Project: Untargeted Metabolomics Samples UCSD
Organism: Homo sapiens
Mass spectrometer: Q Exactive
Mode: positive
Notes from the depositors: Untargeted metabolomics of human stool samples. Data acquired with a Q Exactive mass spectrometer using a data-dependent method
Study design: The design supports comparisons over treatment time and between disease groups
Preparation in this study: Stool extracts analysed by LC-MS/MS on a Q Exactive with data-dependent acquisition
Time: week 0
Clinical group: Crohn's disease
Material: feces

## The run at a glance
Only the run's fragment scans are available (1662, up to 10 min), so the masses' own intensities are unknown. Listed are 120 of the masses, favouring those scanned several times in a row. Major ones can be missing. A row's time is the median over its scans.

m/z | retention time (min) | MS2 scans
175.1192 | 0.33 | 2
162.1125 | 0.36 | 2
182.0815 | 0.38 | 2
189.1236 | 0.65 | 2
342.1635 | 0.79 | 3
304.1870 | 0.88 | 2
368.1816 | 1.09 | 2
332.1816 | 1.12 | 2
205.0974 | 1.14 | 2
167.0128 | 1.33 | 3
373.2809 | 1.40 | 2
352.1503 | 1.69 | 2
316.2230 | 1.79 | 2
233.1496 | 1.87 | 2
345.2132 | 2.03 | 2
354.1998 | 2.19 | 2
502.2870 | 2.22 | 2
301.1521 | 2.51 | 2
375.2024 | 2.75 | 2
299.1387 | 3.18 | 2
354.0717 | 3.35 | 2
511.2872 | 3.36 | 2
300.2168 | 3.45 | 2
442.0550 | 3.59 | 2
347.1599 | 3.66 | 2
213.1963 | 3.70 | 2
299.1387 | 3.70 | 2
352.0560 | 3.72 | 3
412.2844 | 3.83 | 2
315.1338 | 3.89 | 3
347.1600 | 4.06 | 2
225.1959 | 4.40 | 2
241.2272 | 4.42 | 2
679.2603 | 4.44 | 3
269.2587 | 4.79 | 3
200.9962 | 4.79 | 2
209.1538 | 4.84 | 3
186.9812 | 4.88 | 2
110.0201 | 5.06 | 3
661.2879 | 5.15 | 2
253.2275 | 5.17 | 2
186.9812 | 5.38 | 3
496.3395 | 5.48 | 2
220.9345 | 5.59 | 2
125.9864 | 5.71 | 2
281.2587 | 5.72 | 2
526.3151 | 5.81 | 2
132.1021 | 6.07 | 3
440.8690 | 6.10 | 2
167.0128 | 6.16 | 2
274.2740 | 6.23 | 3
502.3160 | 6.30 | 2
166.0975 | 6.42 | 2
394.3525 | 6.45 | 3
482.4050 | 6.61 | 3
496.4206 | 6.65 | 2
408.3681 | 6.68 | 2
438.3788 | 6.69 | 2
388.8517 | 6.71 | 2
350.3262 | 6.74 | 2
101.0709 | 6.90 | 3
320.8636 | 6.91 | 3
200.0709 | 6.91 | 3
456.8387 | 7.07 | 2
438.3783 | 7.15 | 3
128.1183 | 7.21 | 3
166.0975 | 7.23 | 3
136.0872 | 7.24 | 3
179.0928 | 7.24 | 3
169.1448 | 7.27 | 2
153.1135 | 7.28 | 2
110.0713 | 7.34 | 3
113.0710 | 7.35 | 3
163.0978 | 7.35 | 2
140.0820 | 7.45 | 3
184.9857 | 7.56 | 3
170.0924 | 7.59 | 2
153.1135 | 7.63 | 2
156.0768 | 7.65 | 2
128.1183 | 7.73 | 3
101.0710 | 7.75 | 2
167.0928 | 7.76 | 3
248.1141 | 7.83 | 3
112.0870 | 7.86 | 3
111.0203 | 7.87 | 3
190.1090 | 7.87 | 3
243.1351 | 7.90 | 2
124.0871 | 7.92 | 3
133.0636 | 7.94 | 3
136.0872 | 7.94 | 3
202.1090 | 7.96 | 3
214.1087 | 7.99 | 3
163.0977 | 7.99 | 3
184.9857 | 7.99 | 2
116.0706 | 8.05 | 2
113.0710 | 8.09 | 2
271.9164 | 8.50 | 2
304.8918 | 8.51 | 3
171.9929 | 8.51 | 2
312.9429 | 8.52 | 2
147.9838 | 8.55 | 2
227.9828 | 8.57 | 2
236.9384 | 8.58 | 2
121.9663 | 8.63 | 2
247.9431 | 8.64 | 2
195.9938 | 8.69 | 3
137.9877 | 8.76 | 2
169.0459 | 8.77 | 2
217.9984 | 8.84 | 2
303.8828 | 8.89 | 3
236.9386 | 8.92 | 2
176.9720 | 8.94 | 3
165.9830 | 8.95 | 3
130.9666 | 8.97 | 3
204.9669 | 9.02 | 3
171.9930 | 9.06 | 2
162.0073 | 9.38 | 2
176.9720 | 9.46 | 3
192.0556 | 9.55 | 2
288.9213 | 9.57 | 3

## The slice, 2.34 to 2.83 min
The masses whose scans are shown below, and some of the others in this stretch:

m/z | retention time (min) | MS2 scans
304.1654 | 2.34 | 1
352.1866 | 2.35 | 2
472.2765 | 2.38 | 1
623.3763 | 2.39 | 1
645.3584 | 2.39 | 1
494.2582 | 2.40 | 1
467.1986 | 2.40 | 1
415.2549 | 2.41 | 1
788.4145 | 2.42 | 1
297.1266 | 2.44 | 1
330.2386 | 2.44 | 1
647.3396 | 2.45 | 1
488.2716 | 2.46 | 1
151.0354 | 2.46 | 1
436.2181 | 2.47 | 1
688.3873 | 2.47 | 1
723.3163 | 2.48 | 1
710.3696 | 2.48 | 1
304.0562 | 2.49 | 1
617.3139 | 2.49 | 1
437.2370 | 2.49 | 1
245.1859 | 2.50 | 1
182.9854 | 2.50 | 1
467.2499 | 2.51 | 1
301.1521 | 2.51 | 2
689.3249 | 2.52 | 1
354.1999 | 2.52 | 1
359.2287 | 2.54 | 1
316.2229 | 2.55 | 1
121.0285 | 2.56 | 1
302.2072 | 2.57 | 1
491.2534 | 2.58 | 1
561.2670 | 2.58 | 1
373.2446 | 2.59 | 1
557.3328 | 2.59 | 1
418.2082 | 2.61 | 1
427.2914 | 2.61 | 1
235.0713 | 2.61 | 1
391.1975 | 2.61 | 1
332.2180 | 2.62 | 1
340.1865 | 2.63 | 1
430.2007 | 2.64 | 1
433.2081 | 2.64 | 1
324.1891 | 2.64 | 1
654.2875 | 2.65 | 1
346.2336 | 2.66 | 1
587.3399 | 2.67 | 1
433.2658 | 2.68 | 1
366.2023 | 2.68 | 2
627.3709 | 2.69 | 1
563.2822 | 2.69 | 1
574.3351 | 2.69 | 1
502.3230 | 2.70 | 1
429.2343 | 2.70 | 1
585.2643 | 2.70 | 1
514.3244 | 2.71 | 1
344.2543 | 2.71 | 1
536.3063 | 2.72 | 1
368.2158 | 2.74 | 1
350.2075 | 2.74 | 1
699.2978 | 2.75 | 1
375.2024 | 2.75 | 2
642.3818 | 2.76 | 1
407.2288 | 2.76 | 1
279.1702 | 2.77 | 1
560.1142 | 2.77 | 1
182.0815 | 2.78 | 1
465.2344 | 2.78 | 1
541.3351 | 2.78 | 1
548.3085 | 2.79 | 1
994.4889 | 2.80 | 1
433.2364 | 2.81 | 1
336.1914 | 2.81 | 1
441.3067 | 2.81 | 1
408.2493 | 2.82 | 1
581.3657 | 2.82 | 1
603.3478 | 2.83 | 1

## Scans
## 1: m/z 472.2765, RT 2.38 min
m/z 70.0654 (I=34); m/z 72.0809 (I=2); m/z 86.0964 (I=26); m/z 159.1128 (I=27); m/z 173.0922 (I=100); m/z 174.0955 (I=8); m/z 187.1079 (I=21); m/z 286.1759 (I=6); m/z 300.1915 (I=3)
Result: C21H38N5O7+; most likely C21H37N5O7 as [M+H]+. No structure assigned. Estimated probability 0.99.
Assigned peaks: m/z 70.0654 C4H8N+; m/z 86.0964 C5H12N+; m/z 159.1128 C7H15N2O2+; m/z 173.0922 C7H13N2O3+; m/z 187.1079 C8H15N2O3+; m/z 286.1759 C13H24N3O4+

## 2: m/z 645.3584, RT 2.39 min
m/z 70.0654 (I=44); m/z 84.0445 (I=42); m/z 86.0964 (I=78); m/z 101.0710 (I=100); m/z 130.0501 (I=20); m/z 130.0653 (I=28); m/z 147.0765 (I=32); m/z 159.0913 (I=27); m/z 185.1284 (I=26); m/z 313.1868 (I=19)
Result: C30H50N6NaO8+; most likely C30H50N6O8 as [M+Na]+. No structure assigned. This ion alone may not settle the call. Estimated probability 0.89.
Assigned peaks: m/z 70.0654 C4H8N+; m/z 84.0445 C4H6NO+; m/z 86.0964 C5H12N+; m/z 101.0710 C4H9N2O+; m/z 130.0501 C5H8NO3+; m/z 130.0653 C9H8N+; m/z 147.0765 C5H11N2O3+; m/z 159.0913 C10H11N2+; m/z 185.1284 C9H17N2O2+

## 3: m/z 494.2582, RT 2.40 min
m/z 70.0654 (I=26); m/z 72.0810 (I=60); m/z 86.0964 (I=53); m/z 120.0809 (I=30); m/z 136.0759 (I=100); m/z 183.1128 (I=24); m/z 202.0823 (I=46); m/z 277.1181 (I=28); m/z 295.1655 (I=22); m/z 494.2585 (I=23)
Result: Comes out with scan 1, and together they fit one molecule, C21H37N5O7, as [M+H]+ there and [M+Na]+ here. The ion is then C21H37N5NaO7+.
Assigned peaks: m/z 70.0654 C4H8N+; m/z 72.0810 C4H10N+; m/z 86.0964 C5H12N+; m/z 120.0809 C8H10N+; m/z 136.0759 C8H10NO+; m/z 183.1128 C9H15N2O2+; m/z 202.0823 C7H12N3O4+; m/z 277.1181 C14H17N2O4+; m/z 295.1655 C15H23N2O4+; m/z 494.2585 C21H37N5NaO7+ (precursor)

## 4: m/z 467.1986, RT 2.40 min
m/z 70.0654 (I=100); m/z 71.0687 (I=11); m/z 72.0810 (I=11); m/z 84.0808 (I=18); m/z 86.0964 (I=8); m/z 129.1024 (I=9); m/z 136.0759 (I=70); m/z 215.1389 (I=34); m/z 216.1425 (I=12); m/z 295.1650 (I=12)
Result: Ranked ion formulas (unconfirmed): C17H31N4O11+ 0.56. The first would be C17H30N4O11 as [M+H]+. Assuming C17H31N4O11+: peaks explained: 295.1650 C15H23N2O4+, 215.1389 C10H19N2O3+, 136.0759 C8H10NO+, 129.1024 C6H13N2O+, 86.0964 C5H12N+, 84.0808 C5H10N+, 72.0810 C4H10N+, 70.0654 C4H8N+.

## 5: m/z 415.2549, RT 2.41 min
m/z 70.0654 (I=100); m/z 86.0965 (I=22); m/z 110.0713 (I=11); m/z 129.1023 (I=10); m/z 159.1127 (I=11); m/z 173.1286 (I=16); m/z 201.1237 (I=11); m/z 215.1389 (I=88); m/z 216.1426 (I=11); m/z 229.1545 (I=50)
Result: C19H35N4O6+; most likely C19H34N4O6 as [M+H]+. No structure assigned. Estimated probability 0.90.
Assigned peaks: m/z 70.0654 C4H8N+; m/z 86.0965 C5H12N+; m/z 110.0713 C5H8N3+; m/z 129.1023 C6H13N2O+; m/z 159.1127 C7H15N2O2+; m/z 173.1286 C8H17N2O2+; m/z 201.1237 C9H17N2O3+; m/z 215.1389 C10H19N2O3+; m/z 229.1545 C11H21N2O3+
Candidates for C19H34N4O6 [M+H]+, with the chance of each: CCC(C)C(NC(=O)C1CCCN1C(=O)C(NC(=O)C(N)CO)C(C)C)C(=O)O, p=11%; none of these, p=89%

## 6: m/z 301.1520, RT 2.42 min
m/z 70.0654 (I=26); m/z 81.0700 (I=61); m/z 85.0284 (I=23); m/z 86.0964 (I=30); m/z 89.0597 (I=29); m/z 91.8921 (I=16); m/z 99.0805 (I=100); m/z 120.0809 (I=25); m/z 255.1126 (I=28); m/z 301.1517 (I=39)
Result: Tentative composition C15H22N2NaO3+. Estimated probability 0.66.
Assigned peaks: m/z 70.0654 C4H8N+; m/z 81.0700 C6H9+; m/z 85.0284 C4H5O2+; m/z 86.0964 C5H12N+; m/z 99.0805 C6H11O+; m/z 120.0809 C8H10N+; m/z 301.1517 C15H22N2NaO3+ (precursor)

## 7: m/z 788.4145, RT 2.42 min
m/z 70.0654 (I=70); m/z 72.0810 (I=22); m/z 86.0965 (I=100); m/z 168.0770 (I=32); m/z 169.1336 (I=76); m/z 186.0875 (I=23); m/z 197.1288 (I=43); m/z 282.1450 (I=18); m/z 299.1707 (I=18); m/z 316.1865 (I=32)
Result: Tentative composition C33H58N9O13+. Estimated probability 0.59.
Assigned peaks: m/z 70.0654 C4H8N+; m/z 72.0810 C4H10N+; m/z 86.0965 C5H12N+; m/z 168.0770 C7H10N3O2+; m/z 169.1336 C9H17N2O+; m/z 186.0875 C7H12N3O3+; m/z 197.1288 C10H17N2O2+; m/z 282.1450 C13H20N3O4+; m/z 316.1865 C14H26N3O5+

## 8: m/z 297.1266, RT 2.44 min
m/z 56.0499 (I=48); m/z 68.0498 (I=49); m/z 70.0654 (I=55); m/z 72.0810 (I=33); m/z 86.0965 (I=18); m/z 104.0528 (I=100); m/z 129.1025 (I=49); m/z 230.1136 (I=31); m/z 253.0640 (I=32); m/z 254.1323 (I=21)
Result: Tentatively H-Met-Phe-OH, CSCCC(N)C(=O)NC(Cc1ccccc1)C(=O)O or a related isomer (C14H20N2O3S, [M+H]+). Estimated probability 0.50.
Assigned peaks: m/z 56.0499 C3H6N+; m/z 68.0498 C4H6N+; m/z 70.0654 C4H8N+; m/z 72.0810 C4H10N+; m/z 86.0965 C5H12N+; m/z 104.0528 C4H10NS+; m/z 129.1025 C6H13N2O+; m/z 253.0640 C11H13N2O3S+

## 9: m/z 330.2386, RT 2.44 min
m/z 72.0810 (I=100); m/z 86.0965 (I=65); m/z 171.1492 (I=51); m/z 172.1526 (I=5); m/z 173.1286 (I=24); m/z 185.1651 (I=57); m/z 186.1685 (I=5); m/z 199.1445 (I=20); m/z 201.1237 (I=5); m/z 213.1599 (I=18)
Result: Tentatively Val-Val-Ile, CCC(C)C(NC(=O)C(NC(=O)C(N)C(C)C)C(C)C)C(=O)O or a related isomer (C16H31N3O4, [M+H]+). Estimated probability 0.53.
Assigned peaks: m/z 72.0810 C4H10N+; m/z 86.0965 C5H12N+; m/z 171.1492 C9H19N2O+; m/z 173.1286 C8H17N2O2+; m/z 185.1651 C10H21N2O+; m/z 199.1445 C10H19N2O2+; m/z 201.1237 C9H17N2O3+; m/z 213.1599 C11H21N2O2+
Candidates for C16H31N3O4 [M+H]+, with the chance of each: Val-Val-Ile, CCC(C)C(NC(=O)C(NC(=O)C(N)C(C)C)C(C)C)C(=O)O, p=21%; Val-Ile-Val, CCC(C)C(NC(=O)C(N)C(C)C)C(=O)NC(C(=O)O)C(C)C, p=13%; none of these, p=66%

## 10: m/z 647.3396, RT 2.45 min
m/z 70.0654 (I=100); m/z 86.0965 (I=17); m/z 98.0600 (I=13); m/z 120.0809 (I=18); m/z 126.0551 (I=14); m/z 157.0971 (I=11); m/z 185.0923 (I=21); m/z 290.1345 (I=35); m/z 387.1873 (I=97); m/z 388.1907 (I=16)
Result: C31H47N6O9+; most likely C31H46N6O9 as [M+H]+. No structure assigned. Estimated probability 0.99.
Assigned peaks: m/z 70.0654 C4H8N+; m/z 86.0965 C5H12N+; m/z 98.0600 C5H8NO+; m/z 120.0809 C8H10N+; m/z 126.0551 C6H8NO2+; m/z 157.0971 C7H13N2O2+; m/z 185.0923 C8H13N2O3+; m/z 290.1345 C11H20N3O6+; m/z 387.1873 C16H27N4O7+

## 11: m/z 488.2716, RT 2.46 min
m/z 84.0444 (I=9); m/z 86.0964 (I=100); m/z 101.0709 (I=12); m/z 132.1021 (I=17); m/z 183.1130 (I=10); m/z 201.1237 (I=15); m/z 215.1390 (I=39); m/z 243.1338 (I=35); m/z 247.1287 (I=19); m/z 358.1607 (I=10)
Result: Tentative composition C21H38N5O8+. Estimated probability 0.53.
Assigned peaks: m/z 84.0444 C4H6NO+; m/z 86.0964 C5H12N+; m/z 101.0709 C4H9N2O+; m/z 132.1021 C6H14NO2+; m/z 183.1130 C9H15N2O2+; m/z 201.1237 C9H17N2O3+; m/z 215.1390 C10H19N2O3+; m/z 243.1338 C11H19N2O4+; m/z 247.1287 C10H19N2O5+; m/z 358.1607 C15H24N3O7+

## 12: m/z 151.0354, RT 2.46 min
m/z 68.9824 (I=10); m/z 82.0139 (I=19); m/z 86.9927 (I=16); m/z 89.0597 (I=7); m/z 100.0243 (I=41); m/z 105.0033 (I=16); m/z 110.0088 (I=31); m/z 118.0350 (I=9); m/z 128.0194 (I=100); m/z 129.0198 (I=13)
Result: Likely magnesium adduct ion: MgC5H7N2O2+. Estimated probability 0.79.

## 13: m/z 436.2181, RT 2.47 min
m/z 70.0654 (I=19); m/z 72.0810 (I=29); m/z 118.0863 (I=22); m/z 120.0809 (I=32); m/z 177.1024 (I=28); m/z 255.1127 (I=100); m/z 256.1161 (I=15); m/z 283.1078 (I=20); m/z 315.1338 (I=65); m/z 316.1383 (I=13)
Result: Low-mass fragments fit 120.0809 C8H10N+, 118.0863 C5H12NO2+, 72.0810 C4H10N+, 70.0654 C4H8N+. Often a marker: 120.0809 (phenylalanine immonium), 70.0654 (proline immonium); isomers are possible.

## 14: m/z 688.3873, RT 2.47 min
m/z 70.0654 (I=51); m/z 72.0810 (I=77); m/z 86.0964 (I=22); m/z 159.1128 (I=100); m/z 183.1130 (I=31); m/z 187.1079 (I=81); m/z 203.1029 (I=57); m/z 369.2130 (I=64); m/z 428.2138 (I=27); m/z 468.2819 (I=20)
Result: Low-mass fragments fit 159.1128 C7H15N2O2+, 86.0964 C5H12N+, 72.0810 C4H10N+, 70.0654 C4H8N+. Often a marker: 86.0964 (leucine or isoleucine immonium), 70.0654 (proline immonium); isomers are possible.

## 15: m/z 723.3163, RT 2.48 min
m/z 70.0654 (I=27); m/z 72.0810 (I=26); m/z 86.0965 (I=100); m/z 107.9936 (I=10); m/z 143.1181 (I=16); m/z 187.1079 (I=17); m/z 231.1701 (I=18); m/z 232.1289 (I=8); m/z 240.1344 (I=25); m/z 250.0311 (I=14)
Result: Low-mass fragments fit 143.1181 C7H15N2O+, 86.0965 C5H12N+, 72.0810 C4H10N+, 70.0654 C4H8N+. Often a marker: 86.0965 (leucine or isoleucine immonium), 70.0654 (proline immonium); isomers are possible.

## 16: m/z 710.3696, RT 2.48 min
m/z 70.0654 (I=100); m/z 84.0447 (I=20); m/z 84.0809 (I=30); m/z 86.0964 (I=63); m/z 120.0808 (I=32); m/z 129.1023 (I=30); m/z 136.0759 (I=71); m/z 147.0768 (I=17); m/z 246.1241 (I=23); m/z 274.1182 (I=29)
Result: Ranked ion formulas (unconfirmed): C44H48N5O4+ 0.08. Low-mass fragments fit 147.0768 C5H11N2O3+, 136.0759 C8H10NO+, 129.1023 C6H13N2O+, 120.0808 C8H10N+, 86.0964 C5H12N+, 84.0809 C5H10N+, 84.0447 C4H6NO+, 70.0654 C4H8N+. Often a marker: 136.0759 (tyrosine immonium), 120.0808 (phenylalanine immonium), 86.0964 (leucine or isoleucine immonium); isomers are possible.

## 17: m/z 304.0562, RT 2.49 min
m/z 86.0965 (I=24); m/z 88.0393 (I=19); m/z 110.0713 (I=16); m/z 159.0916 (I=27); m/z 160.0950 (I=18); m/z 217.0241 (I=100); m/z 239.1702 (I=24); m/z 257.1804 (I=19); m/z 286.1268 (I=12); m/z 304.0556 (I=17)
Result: Ranked ion formulas (unconfirmed): C13H10N3O6+ 0.08. Low-mass fragments fit 88.0393 C3H6NO2+, 86.0965 C5H12N+. Often a marker: 86.0965 (leucine or isoleucine immonium); isomers are possible.

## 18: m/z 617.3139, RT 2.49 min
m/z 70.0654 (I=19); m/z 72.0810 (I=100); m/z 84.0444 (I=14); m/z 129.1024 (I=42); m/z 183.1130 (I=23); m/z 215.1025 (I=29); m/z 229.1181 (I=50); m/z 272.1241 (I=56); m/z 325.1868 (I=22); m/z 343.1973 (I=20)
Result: C26H45N6O11+; most likely C26H44N6O11 as [M+H]+. No structure assigned. Estimated probability 0.99.
Assigned peaks: m/z 70.0654 C4H8N+; m/z 72.0810 C4H10N+; m/z 84.0444 C4H6NO+; m/z 129.1024 C6H13N2O+; m/z 183.1130 C9H15N2O2+; m/z 215.1025 C9H15N2O4+; m/z 229.1181 C10H17N2O4+; m/z 272.1241 C11H18N3O5+

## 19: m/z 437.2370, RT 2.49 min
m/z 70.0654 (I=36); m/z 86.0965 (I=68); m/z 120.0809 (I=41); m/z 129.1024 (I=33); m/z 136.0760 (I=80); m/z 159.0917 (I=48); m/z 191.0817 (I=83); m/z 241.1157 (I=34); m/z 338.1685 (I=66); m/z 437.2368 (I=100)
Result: Comes out with scan 5, and the two masses fit one molecule, C19H34N4O6, as [M+H]+ there and [M+Na]+ here. The ion is then C19H34N4NaO6+.
Assigned peaks: m/z 70.0654 C4H8N+; m/z 86.0965 C5H12N+; m/z 120.0809 C8H10N+; m/z 129.1024 C6H13N2O+; m/z 136.0760 C8H10NO+; m/z 159.0917 C10H11N2+; m/z 191.0817 C10H11N2O2+; m/z 241.1157 C9H18N2NaO4+; m/z 338.1685 C14H25N3NaO5+; m/z 437.2368 C19H34N4NaO6+ (precursor)

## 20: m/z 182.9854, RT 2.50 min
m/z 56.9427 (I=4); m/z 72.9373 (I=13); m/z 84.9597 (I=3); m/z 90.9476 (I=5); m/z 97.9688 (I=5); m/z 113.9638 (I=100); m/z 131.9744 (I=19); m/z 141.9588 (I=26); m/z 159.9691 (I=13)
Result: Likely inorganic or metal-containing ion. Estimated probability 0.80.

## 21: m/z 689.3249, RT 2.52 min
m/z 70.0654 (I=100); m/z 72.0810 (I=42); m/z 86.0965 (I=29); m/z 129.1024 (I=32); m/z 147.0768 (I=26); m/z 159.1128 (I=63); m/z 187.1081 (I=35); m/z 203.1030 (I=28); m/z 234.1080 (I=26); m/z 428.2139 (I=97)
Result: C31H45N8O10+; most likely C31H44N8O10 as [M+H]+. No structure assigned. Estimated probability 0.92.
Assigned peaks: m/z 70.0654 C4H8N+; m/z 72.0810 C4H10N+; m/z 86.0965 C5H12N+; m/z 129.1024 C6H13N2O+; m/z 147.0768 C5H11N2O3+; m/z 159.1128 C7H15N2O2+; m/z 187.1081 C8H15N2O3+; m/z 203.1030 C8H15N2O4+; m/z 234.1080 C8H16N3O5+; m/z 428.2139 C18H30N5O7+

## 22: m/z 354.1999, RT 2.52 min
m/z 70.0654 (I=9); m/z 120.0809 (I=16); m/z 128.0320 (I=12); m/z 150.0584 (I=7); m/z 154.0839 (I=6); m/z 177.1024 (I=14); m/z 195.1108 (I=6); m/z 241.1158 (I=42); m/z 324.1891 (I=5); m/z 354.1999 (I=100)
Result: C15H29N3NaO5+; most likely C15H29N3O5 as [M+Na]+. No structure assigned. Estimated probability 0.88.
Assigned peaks: m/z 70.0654 C4H8N+; m/z 120.0809 C8H10N+; m/z 128.0320 C3H7NNaO3+; m/z 154.0839 C6H13NNaO2+; m/z 177.1024 C10H13N2O+; m/z 195.1108 C8H16N2NaO2+; m/z 241.1158 C9H18N2NaO4+; m/z 324.1891 C14H27N3NaO4+; m/z 354.1999 C15H29N3NaO5+ (precursor)

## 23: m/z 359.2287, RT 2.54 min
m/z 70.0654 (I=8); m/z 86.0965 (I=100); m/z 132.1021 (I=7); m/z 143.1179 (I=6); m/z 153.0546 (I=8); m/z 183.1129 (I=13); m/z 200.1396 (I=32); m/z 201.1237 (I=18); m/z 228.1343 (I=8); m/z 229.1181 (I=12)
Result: Tentatively Asn-Leu-Ile, CCC(C)C(NC(=O)C(CC(C)C)NC(=O)C(N)CC(N)=O)C(=O)O or a related isomer (C16H30N4O5, [M+H]+). Estimated probability 0.52.
Assigned peaks: m/z 70.0654 C4H8N+; m/z 86.0965 C5H12N+; m/z 132.1021 C6H14NO2+; m/z 143.1179 C7H15N2O+; m/z 153.0546 C8H9O3+; m/z 183.1129 C9H15N2O2+; m/z 200.1396 C9H18N3O2+; m/z 201.1237 C9H17N2O3+; m/z 228.1343 C10H18N3O3+; m/z 229.1181 C10H17N2O4+

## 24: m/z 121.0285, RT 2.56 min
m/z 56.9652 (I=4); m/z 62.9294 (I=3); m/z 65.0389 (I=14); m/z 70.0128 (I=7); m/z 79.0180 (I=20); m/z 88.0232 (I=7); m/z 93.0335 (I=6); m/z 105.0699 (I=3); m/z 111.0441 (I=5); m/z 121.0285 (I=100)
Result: Tentative composition C7H5O2+. Estimated probability 0.56.
Assigned peaks: m/z 65.0389 C5H5+; m/z 79.0180 C5H3O+; m/z 93.0335 C6H5O+; m/z 121.0285 C7H5O2+ (precursor)
Candidates for C7H6O3 [M+H-H2O]+, with the chance of each: Salicylic acid, O=C(O)c1ccccc1O, p=13%; none of these, p=87%

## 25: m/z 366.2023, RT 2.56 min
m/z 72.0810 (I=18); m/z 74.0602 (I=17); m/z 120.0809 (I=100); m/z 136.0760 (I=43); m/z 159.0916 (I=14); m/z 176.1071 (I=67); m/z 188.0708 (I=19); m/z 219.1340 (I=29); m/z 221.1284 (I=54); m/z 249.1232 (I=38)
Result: Tentatively Phe-Thr-Val, CC(C)C(NC(=O)C(NC(=O)C(N)Cc1ccccc1)C(C)O)C(=O)O or a related isomer (C18H27N3O5, [M+H]+). Estimated probability 0.66.
Assigned peaks: m/z 72.0810 C4H10N+; m/z 74.0602 C3H8NO+; m/z 120.0809 C8H10N+; m/z 136.0760 C8H10NO+; m/z 159.0916 C10H11N2+; m/z 176.1071 C11H14NO+; m/z 188.0708 C11H10NO2+; m/z 219.1340 C9H19N2O4+; m/z 221.1284 C12H17N2O2+; m/z 249.1232 C13H17N2O3+

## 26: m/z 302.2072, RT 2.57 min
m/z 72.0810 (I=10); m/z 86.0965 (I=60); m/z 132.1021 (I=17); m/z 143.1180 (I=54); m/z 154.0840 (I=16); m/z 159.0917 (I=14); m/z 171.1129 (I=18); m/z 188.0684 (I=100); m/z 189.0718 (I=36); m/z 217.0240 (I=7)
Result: C14H28N3O4+; most likely C14H27N3O4 as [M+H]+. No structure assigned. Estimated probability 0.92.
Assigned peaks: m/z 72.0810 C4H10N+; m/z 86.0965 C5H12N+; m/z 132.1021 C6H14NO2+; m/z 143.1180 C7H15N2O+; m/z 159.0917 C10H11N2+; m/z 171.1129 C8H15N2O2+
Candidates for C14H27N3O4 [M+H]+, with the chance of each: Gly-Ile-Ile, CCC(C)C(NC(=O)C(NC(=O)CN)C(C)CC)C(=O)O, p=18%; Gly-Leu-Ile, CCC(C)C(NC(=O)C(CC(C)C)NC(=O)CN)C(=O)O, p=4%; none of these, p=78%

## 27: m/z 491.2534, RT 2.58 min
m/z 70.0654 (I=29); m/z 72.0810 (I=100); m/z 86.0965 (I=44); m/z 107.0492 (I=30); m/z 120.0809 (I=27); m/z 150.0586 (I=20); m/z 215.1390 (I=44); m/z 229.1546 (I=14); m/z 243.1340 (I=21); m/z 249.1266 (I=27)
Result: C21H39N4O7S+; most likely C21H38N4O7S as [M+H]+. No structure assigned. Estimated probability 0.96.
Assigned peaks: m/z 70.0654 C4H8N+; m/z 72.0810 C4H10N+; m/z 86.0965 C5H12N+; m/z 107.0492 C7H7O+; m/z 120.0809 C8H10N+; m/z 150.0586 C5H12NO2S+; m/z 215.1390 C10H19N2O3+; m/z 229.1546 C11H21N2O3+; m/z 243.1340 C11H19N2O4+
Candidates for C21H38N4O7S [M+H]+, with the chance of each: CSCCC(NC(=O)C(NC(=O)C(CCC(=O)O)NC(=O)C(N)CC(C)C)C(C)C)C(=O)O (in silico), p=15%; CCC(C)C(N)C(=O)NC(CCC(=O)O)C(=O)NC(C(=O)NC(CCSC)C(=O)O)C(C)C (in silico), p=3%; none of these, p=82%

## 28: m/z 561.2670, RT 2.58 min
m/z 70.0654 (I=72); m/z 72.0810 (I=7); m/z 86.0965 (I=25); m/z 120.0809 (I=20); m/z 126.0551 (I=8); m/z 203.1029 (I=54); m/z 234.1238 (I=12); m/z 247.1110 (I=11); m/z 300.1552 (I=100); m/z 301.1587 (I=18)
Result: C26H37N6O8+; most likely C26H36N6O8 as [M+H]+. No structure assigned. Estimated probability 0.97. Class: Polypeptides.
Assigned peaks: m/z 70.0654 C4H8N+; m/z 72.0810 C4H10N+; m/z 86.0965 C5H12N+; m/z 120.0809 C8H10N+; m/z 126.0551 C6H8NO2+; m/z 203.1029 C8H15N2O4+; m/z 234.1238 C12H16N3O2+; m/z 300.1552 C13H22N3O5+
Candidates for C26H36N6O8 [M+H]+, with the chance of each: NC(=O)CC(N)C(=O)NC(Cc1ccccc1)C(=O)N1CCCC1C(=O)N1CCCC1C(=O)NC(CO)C(=O)O (in silico), p=22%; none of these, p=78%

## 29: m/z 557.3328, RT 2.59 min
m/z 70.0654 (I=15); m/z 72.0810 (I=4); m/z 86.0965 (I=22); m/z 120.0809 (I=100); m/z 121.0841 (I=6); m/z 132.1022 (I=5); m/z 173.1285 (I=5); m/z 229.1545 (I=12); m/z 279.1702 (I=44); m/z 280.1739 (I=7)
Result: Tentative composition C30H45N4O6+. Estimated probability 0.86.
Assigned peaks: m/z 70.0654 C4H8N+; m/z 72.0810 C4H10N+; m/z 86.0965 C5H12N+; m/z 120.0809 C8H10N+; m/z 132.1022 C6H14NO2+; m/z 173.1285 C8H17N2O2+; m/z 229.1545 C11H21N2O3+; m/z 279.1702 C15H23N2O3+

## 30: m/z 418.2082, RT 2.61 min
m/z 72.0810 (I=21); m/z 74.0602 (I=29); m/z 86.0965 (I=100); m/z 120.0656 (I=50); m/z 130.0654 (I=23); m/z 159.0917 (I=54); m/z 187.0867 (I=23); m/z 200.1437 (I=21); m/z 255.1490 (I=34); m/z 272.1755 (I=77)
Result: Tentative composition C20H28N5O5+. Estimated probability 0.58.
Assigned peaks: m/z 72.0810 C4H10N+; m/z 74.0602 C3H8NO+; m/z 86.0965 C5H12N+; m/z 120.0656 C4H10NO3+; m/z 130.0654 C9H8N+; m/z 159.0917 C10H11N2+; m/z 187.0867 C11H11N2O+; m/z 200.1437 C14H18N+; m/z 255.1490 C16H19N2O+; m/z 272.1755 C16H22N3O+
Candidates for C20H27N5O5 [M+H]+, with the chance of each: CC(C)C(NC(=O)CNC(=O)CN)C(=O)NC(Cc1c[nH]c2ccccc12)C(=O)O, p=7%; CC(C)C(N)C(=O)NC(Cc1c[nH]c2ccccc12)C(=O)NC(CC(N)=O)C(=O)O, p=5%; CC(C)C(NC(=O)C(N)Cc1c[nH]c2ccccc12)C(=O)NC(CC(N)=O)C(=O)O, p=4%; CC(C)C(NC(=O)C(Cc1c[nH]c2ccccc12)NC(=O)C(N)CC(N)=O)C(=O)O, p=3%; none of these, p=81%

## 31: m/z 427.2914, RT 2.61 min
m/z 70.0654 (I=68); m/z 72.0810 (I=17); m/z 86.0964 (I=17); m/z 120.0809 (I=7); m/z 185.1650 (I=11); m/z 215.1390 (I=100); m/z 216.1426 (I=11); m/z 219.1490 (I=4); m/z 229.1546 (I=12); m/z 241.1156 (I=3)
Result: C21H39N4O5+; most likely C21H38N4O5 as [M+H]+. No structure assigned. Estimated probability 0.98. Class: Polypeptides.
Assigned peaks: m/z 70.0654 C4H8N+; m/z 72.0810 C4H10N+; m/z 86.0964 C5H12N+; m/z 120.0809 C8H10N+; m/z 185.1650 C10H21N2O+; m/z 215.1390 C10H19N2O3+; m/z 229.1546 C11H21N2O3+
Candidates for C21H38N4O5 [M+H]+, with the chance of each: CC(C)CC(NC(=O)C(N)C(C)C)C(=O)N1CCCC1C(=O)NC(C(=O)O)C(C)C, p=15%; CCC(C)C(NC(=O)C(N)C(C)C)C(=O)N1CCCC1C(=O)NC(C(=O)O)C(C)C (in silico), p=7%; none of these, p=78%

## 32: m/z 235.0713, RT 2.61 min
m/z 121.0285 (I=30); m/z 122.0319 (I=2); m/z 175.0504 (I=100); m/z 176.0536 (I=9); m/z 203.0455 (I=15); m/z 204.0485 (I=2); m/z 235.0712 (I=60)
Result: C11H11N2O4+; most likely C11H10N2O4 as [M+H]+. No structure assigned. Estimated probability 0.98.
Assigned peaks: m/z 121.0285 C7H5O2+; m/z 175.0504 C9H7N2O2+; m/z 203.0455 C10H7N2O3+; m/z 235.0712 C11H11N2O4+ (precursor)

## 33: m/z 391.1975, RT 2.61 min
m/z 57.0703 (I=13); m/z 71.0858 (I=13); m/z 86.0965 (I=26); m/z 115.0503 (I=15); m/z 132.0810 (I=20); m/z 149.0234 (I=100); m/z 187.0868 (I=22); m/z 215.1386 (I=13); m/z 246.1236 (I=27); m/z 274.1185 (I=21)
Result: C19H27N4O5+; most likely C19H26N4O5 as [M+H]+. No structure assigned. Estimated probability 0.84.
Assigned peaks: m/z 57.0703 C4H9+; m/z 71.0858 C5H11+; m/z 86.0965 C5H12N+; m/z 115.0503 C4H7N2O2+; m/z 132.0810 C9H10N+; m/z 149.0234 C8H5O3+; m/z 187.0868 C11H11N2O+; m/z 215.1386 C10H19N2O3+; m/z 246.1236 C13H16N3O2+; m/z 274.1185 C14H16N3O3+
Candidates for C19H26N4O5 [M+H]+, with the chance of each: CC(C)C(NC(=O)C(Cc1c[nH]c2ccccc12)NC(=O)C(N)CO)C(=O)O, p=48%; none of these, p=52%

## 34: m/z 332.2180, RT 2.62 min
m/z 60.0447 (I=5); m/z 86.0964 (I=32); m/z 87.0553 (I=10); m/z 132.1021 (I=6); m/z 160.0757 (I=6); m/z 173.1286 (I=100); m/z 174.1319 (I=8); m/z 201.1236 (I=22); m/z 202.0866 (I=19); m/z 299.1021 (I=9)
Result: C15H30N3O5+; most likely C15H29N3O5 as [M+H]+. No structure assigned. Estimated probability 0.95. Class: Carboxylic acids and derivatives.
Assigned peaks: m/z 60.0447 C2H6NO+; m/z 86.0964 C5H12N+; m/z 87.0553 C3H7N2O+; m/z 132.1021 C6H14NO2+; m/z 160.0757 C10H10NO+; m/z 173.1286 C8H17N2O2+; m/z 201.1236 C9H17N2O3+
Candidates for C15H29N3O5 [M+H]+, with the chance of each: Ser-Ile-Ile, CCC(C)C(NC(=O)C(NC(=O)C(N)CO)C(C)CC)C(=O)O, p=16%; Ser-Ile-Leu, CCC(C)C(NC(=O)C(N)CO)C(=O)NC(CC(C)C)C(=O)O, p=10%; Ser-Leu-Leu, CC(C)CC(NC(=O)C(CC(C)C)NC(=O)C(N)CO)C(=O)O, p=4%; Ser-Leu-Ile, CCC(C)C(NC(=O)C(CC(C)C)NC(=O)C(N)CO)C(=O)O, p=4%; none of these, p=66%

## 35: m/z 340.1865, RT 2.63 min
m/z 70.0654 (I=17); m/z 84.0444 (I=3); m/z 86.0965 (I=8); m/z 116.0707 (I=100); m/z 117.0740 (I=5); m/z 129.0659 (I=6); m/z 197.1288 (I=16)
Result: Tentatively CCC(C)C(NC(=O)C1CCC(=O)N1)C(=O)N1CCCC1C(=O)O or a related isomer (C16H25N3O5, [M+H]+). Estimated probability 0.60.
Assigned peaks: m/z 70.0654 C4H8N+; m/z 86.0965 C5H12N+; m/z 116.0707 C5H10NO2+; m/z 129.0659 C5H9N2O2+; m/z 197.1288 C10H17N2O2+

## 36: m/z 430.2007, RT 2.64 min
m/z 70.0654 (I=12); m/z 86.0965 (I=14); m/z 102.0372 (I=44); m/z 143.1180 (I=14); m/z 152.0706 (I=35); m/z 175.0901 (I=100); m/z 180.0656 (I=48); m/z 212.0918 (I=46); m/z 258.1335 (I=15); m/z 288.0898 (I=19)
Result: Ranked ion formulas (unconfirmed): C19H32N3O6S+ 0.60. The first would be C19H31N3O6S as [M+H]+. Assuming C19H32N3O6S+: assigned ions: 288.0898 C12H18NO5S+, 258.1335 C12H20NO5+, 212.0918 C10H14NO4+, 180.0656 C9H10NO3+, 175.0901 C7H15N2OS+, 152.0706 C8H10NO2+, 143.1180 C7H15N2O+, 102.0372 C4H8NS+, 86.0965 C5H12N+, 70.0654 C4H8N+.

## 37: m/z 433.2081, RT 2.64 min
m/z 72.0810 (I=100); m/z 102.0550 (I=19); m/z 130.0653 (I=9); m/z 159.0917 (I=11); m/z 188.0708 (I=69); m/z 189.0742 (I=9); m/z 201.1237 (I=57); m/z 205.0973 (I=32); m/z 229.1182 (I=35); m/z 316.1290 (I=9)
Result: Tentatively CC(C)C(N)C(=O)NC(CCC(=O)O)C(=O)NC(Cc1c[nH]c2ccccc12)C(=O)O or a related isomer (C21H28N4O6, [M+H]+). Estimated probability 0.52.
Assigned peaks: m/z 72.0810 C4H10N+; m/z 102.0550 C4H8NO2+; m/z 130.0653 C9H8N+; m/z 159.0917 C10H11N2+; m/z 188.0708 C11H10NO2+; m/z 201.1237 C9H17N2O3+; m/z 205.0973 C11H13N2O2+; m/z 229.1182 C10H17N2O4+; m/z 316.1290 C16H18N3O4+
Candidates for C21H28N4O6 [M+H]+, with the chance of each: CC(C)C(N)C(=O)NC(CCC(=O)O)C(=O)NC(Cc1c[nH]c2ccccc12)C(=O)O, p=34%; CC(C)C(NC(=O)C(N)CCC(=O)O)C(=O)NC(Cc1c[nH]c2ccccc12)C(=O)O, p=7%; none of these, p=59%

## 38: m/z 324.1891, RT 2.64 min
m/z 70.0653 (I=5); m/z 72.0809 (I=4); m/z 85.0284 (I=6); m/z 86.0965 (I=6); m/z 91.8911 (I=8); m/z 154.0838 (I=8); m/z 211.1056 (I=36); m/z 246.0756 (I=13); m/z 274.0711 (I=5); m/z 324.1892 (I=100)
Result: Elutes with scan 26, and together they fit one molecule, C14H27N3O4, as [M+H]+ there and [M+Na]+ here. That would make the ion C14H27N3NaO4+.
Assigned peaks: m/z 70.0653 C4H8N+; m/z 72.0809 C4H10N+; m/z 85.0284 C4H5O2+; m/z 86.0965 C5H12N+; m/z 154.0838 C6H13NNaO2+; m/z 211.1056 C8H16N2NaO3+; m/z 324.1892 C14H27N3NaO4+ (precursor)
Candidates for C14H27N3O4 [M+Na]+, with the chance of each: Ile-Val-Ala, CCC(C)C(N)C(=O)NC(C(=O)NC(C)C(=O)O)C(C)C, p=7%; Leu-Val-Ala, CC(C)CC(N)C(=O)NC(C(=O)NC(C)C(=O)O)C(C)C, p=4%; Ile-Leu-Gly, CCC(C)C(N)C(=O)NC(CC(C)C)C(=O)NCC(=O)O, p=3%; none of these, p=86%

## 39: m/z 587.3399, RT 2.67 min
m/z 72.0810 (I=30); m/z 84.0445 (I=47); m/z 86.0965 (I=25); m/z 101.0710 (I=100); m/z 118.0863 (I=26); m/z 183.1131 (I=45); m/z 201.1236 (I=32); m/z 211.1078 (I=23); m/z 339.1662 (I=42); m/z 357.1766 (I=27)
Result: C26H47N6O9+; most likely C26H46N6O9 as [M+H]+. No structure assigned. Estimated probability 0.96.
Assigned peaks: m/z 72.0810 C4H10N+; m/z 84.0445 C4H6NO+; m/z 86.0965 C5H12N+; m/z 101.0710 C4H9N2O+; m/z 118.0863 C5H12NO2+; m/z 183.1131 C9H15N2O2+; m/z 201.1236 C9H17N2O3+; m/z 211.1078 C10H15N2O3+; m/z 357.1766 C15H25N4O6+

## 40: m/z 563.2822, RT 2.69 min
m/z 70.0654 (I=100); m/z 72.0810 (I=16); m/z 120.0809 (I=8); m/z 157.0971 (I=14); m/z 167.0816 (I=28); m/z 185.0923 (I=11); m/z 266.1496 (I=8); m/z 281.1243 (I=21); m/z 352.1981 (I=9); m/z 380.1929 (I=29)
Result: C26H39N6O8+; most likely C26H38N6O8 as [M+H]+. No structure assigned. Estimated probability 0.97.
Assigned peaks: m/z 70.0654 C4H8N+; m/z 72.0810 C4H10N+; m/z 120.0809 C8H10N+; m/z 157.0971 C7H13N2O2+; m/z 167.0816 C8H11N2O2+; m/z 185.0923 C8H13N2O3+; m/z 266.1496 C13H20N3O3+; m/z 352.1981 C16H26N5O4+; m/z 380.1929 C17H26N5O5+

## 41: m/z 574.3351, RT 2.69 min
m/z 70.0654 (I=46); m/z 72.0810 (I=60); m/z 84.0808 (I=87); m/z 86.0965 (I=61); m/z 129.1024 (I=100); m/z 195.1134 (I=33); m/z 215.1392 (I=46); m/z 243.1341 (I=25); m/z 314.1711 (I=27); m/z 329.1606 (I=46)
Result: Tentative composition C28H44N7O6+. Estimated probability 0.53.
Assigned peaks: m/z 70.0654 C4H8N+; m/z 72.0810 C4H10N+; m/z 84.0808 C5H10N+; m/z 86.0965 C5H12N+; m/z 129.1024 C6H13N2O+; m/z 195.1134 C10H15N2O2+; m/z 215.1392 C10H19N2O3+; m/z 243.1341 C11H19N2O4+; m/z 314.1711 C14H24N3O5+; m/z 329.1606 C17H21N4O3+

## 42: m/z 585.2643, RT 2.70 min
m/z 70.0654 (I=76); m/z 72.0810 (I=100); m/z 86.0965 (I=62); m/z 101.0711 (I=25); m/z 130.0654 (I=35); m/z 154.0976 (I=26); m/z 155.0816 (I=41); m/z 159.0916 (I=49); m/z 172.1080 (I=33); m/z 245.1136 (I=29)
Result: Comes out with scan 40, and the two masses fit one molecule, C26H38N6O8, as [M+H]+ there and [M+Na]+ here. That would make the ion C26H38N6NaO8+.
Assigned peaks: m/z 70.0654 C4H8N+; m/z 72.0810 C4H10N+; m/z 86.0965 C5H12N+; m/z 101.0711 C4H9N2O+; m/z 130.0654 C9H8N+; m/z 154.0976 C7H12N3O+; m/z 155.0816 C7H11N2O2+; m/z 159.0916 C10H11N2+; m/z 172.1080 C7H14N3O2+; m/z 245.1136 C10H17N2O5+

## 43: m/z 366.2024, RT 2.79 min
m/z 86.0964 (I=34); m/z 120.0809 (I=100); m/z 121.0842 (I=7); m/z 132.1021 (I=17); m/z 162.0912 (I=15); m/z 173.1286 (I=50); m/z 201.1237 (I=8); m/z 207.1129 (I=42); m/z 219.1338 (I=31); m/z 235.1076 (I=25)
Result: C18H28N3O5+; most likely C18H27N3O5 as [M+H]+. No structure assigned. Estimated probability 0.89. Class: Polypeptides. This scan alone may not settle the call.
Assigned peaks: m/z 86.0964 C5H12N+; m/z 120.0809 C8H10N+; m/z 132.1021 C6H14NO2+; m/z 162.0912 C10H12NO+; m/z 173.1286 C8H17N2O2+; m/z 201.1237 C9H17N2O3+; m/z 207.1129 C11H15N2O2+; m/z 219.1338 C9H19N2O4+; m/z 235.1076 C12H15N2O3+
Candidates for C18H27N3O5 [M+H]+, with the chance of each: Phe-Ser-Leu, CC(C)CC(NC(=O)C(CO)NC(=O)C(N)Cc1ccccc1)C(=O)O, p=28%; Phe-Ser-Ile, CCC(C)C(NC(=O)C(CO)NC(=O)C(N)Cc1ccccc1)C(=O)O, p=6%; none of these, p=66%

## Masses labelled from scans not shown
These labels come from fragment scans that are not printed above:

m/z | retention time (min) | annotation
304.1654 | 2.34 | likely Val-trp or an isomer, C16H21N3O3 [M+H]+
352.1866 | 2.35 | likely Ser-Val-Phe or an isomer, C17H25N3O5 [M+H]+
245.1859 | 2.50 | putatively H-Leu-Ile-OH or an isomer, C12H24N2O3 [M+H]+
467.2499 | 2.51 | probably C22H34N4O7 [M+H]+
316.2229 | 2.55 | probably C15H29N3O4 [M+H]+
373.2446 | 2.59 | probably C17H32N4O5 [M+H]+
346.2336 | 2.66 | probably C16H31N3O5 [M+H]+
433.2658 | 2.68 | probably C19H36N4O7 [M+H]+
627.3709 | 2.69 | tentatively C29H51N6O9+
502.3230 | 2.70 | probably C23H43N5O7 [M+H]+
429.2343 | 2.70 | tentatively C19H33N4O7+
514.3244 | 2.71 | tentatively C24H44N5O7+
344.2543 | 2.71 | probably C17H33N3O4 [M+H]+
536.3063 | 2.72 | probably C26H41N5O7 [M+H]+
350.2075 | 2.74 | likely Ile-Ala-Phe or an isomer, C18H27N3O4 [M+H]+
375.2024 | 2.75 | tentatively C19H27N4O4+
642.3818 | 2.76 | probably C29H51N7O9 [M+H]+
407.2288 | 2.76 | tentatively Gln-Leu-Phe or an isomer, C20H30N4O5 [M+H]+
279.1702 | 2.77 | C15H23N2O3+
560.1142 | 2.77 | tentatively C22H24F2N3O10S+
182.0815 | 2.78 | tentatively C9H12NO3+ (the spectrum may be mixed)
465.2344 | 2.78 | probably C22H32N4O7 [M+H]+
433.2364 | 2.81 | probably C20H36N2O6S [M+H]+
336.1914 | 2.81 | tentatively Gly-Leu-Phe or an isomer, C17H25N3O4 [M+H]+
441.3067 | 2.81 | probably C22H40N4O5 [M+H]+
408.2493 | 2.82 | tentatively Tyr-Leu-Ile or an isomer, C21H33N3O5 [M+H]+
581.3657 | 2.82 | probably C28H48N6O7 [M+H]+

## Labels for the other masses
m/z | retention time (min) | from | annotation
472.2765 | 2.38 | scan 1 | probably C21H37N5O7 [M+H]+
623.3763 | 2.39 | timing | probably [M+H]+ of the molecule that gives 645.3584 (C30H50N6O8)
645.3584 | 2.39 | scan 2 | probably C30H50N6O8 [M+Na]+
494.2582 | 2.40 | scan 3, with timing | probably [M+Na]+ of the molecule that gives 472.2765 (C21H37N5O7)
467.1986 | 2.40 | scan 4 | unknown
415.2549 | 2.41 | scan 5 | probably C19H34N4O6 [M+H]+
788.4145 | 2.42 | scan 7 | tentatively C33H58N9O13+
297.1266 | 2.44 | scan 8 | tentatively H-Met-Phe-OH or an isomer, C14H20N2O3S [M+H]+
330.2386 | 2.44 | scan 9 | tentatively Val-Val-Ile or an isomer, C16H31N3O4 [M+H]+
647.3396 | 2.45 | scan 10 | probably C31H46N6O9 [M+H]+
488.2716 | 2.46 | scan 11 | tentatively C21H38N5O8+
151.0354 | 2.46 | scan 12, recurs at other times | probably a magnesium adduct ion (perhaps background, or a peak's tail)
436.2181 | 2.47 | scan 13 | unknown
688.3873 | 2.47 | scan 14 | unknown
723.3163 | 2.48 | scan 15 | unknown
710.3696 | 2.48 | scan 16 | unknown
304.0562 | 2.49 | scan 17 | unknown
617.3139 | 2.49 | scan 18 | probably C26H44N6O11 [M+H]+
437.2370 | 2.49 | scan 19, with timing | probably [M+Na]+ of the molecule that gives 415.2549 (C19H34N4O6)
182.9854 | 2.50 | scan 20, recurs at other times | probably an inorganic or metal-containing ion (perhaps background, or a peak's tail)
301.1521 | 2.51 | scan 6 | tentatively C15H22N2NaO3+
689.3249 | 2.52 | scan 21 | probably C31H44N8O10 [M+H]+
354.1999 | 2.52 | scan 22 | probably C15H29N3O5 [M+Na]+
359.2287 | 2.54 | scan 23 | tentatively Asn-Leu-Ile or an isomer, C16H30N4O5 [M+H]+
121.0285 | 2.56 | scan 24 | tentatively C7H5O2+
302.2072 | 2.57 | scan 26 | probably C14H27N3O4 [M+H]+
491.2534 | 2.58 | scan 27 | probably C21H38N4O7S [M+H]+
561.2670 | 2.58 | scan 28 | probably C26H36N6O8 [M+H]+
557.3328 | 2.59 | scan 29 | tentatively C30H45N4O6+
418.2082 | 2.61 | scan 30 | tentatively C20H28N5O5+
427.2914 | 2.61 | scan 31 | probably C21H38N4O5 [M+H]+
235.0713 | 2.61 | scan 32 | probably C11H10N2O4 [M+H]+
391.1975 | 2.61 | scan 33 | probably C19H26N4O5 [M+H]+
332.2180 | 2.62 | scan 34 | probably C15H29N3O5 [M+H]+
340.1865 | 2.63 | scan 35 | tentatively CCC(C)C(NC(=O)C1CCC(=O)N1)C(=O)N1CCCC1C(=O)O or an isomer, C16H25N3O5 [M+H]+
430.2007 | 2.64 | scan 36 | unknown
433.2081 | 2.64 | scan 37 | tentatively CC(C)C(N)C(=O)NC(CCC(=O)O)C(=O)NC(Cc1c[nH]c2ccccc12)C(=O)O or an isomer, C21H28N4O6 [M+H]+
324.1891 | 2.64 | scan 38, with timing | probably [M+Na]+ of the molecule that gives 302.2072 (C14H27N3O4)
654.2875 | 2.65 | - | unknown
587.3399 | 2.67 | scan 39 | probably C26H46N6O9 [M+H]+
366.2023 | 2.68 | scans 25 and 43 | tentatively Phe-Thr-Val or an isomer, C18H27N3O5 [M+H]+
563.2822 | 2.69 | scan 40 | probably C26H38N6O8 [M+H]+
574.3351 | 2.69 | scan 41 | tentatively C28H44N7O6+
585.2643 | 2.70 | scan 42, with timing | probably [M+Na]+ of the molecule that gives 563.2822 (C26H38N6O8)
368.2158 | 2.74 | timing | probably [M+Na]+ of the molecule that gives 346.2336 (C16H31N3O5)
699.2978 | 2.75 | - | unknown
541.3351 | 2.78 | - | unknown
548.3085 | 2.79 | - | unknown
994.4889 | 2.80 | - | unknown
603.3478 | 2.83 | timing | probably [M+Na]+ of the molecule that gives 581.3657 (C28H48N6O7)

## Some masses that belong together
- At 2.38 min, 2 masses probably come from one molecule, C21H37N5O7: 472.2765 [M+H]+ and 494.2582 [M+Na]+.
- At 2.39 min, 2 masses probably come from one molecule, C30H50N6O8: 645.3584 [M+Na]+ and 623.3763 [M+H]+.
- At 2.41 min, 2 masses probably come from one molecule, C19H34N4O6: 415.2549 [M+H]+ and 437.2370 [M+Na]+.
- At 2.57 min, 2 masses probably come from one molecule, C14H27N3O4: 302.2072 [M+H]+ and 324.1891 [M+Na]+.
- At 2.66 min, 2 masses probably come from one molecule, C16H31N3O5: 346.2336 [M+H]+ and 368.2158 [M+Na]+.
- At 2.69 min, 2 masses probably come from one molecule, C26H38N6O8: 563.2822 [M+H]+ and 585.2643 [M+Na]+.
- At 2.82 min, 2 masses probably come from one molecule, C28H48N6O7: 581.3657 [M+H]+ and 603.3478 [M+Na]+.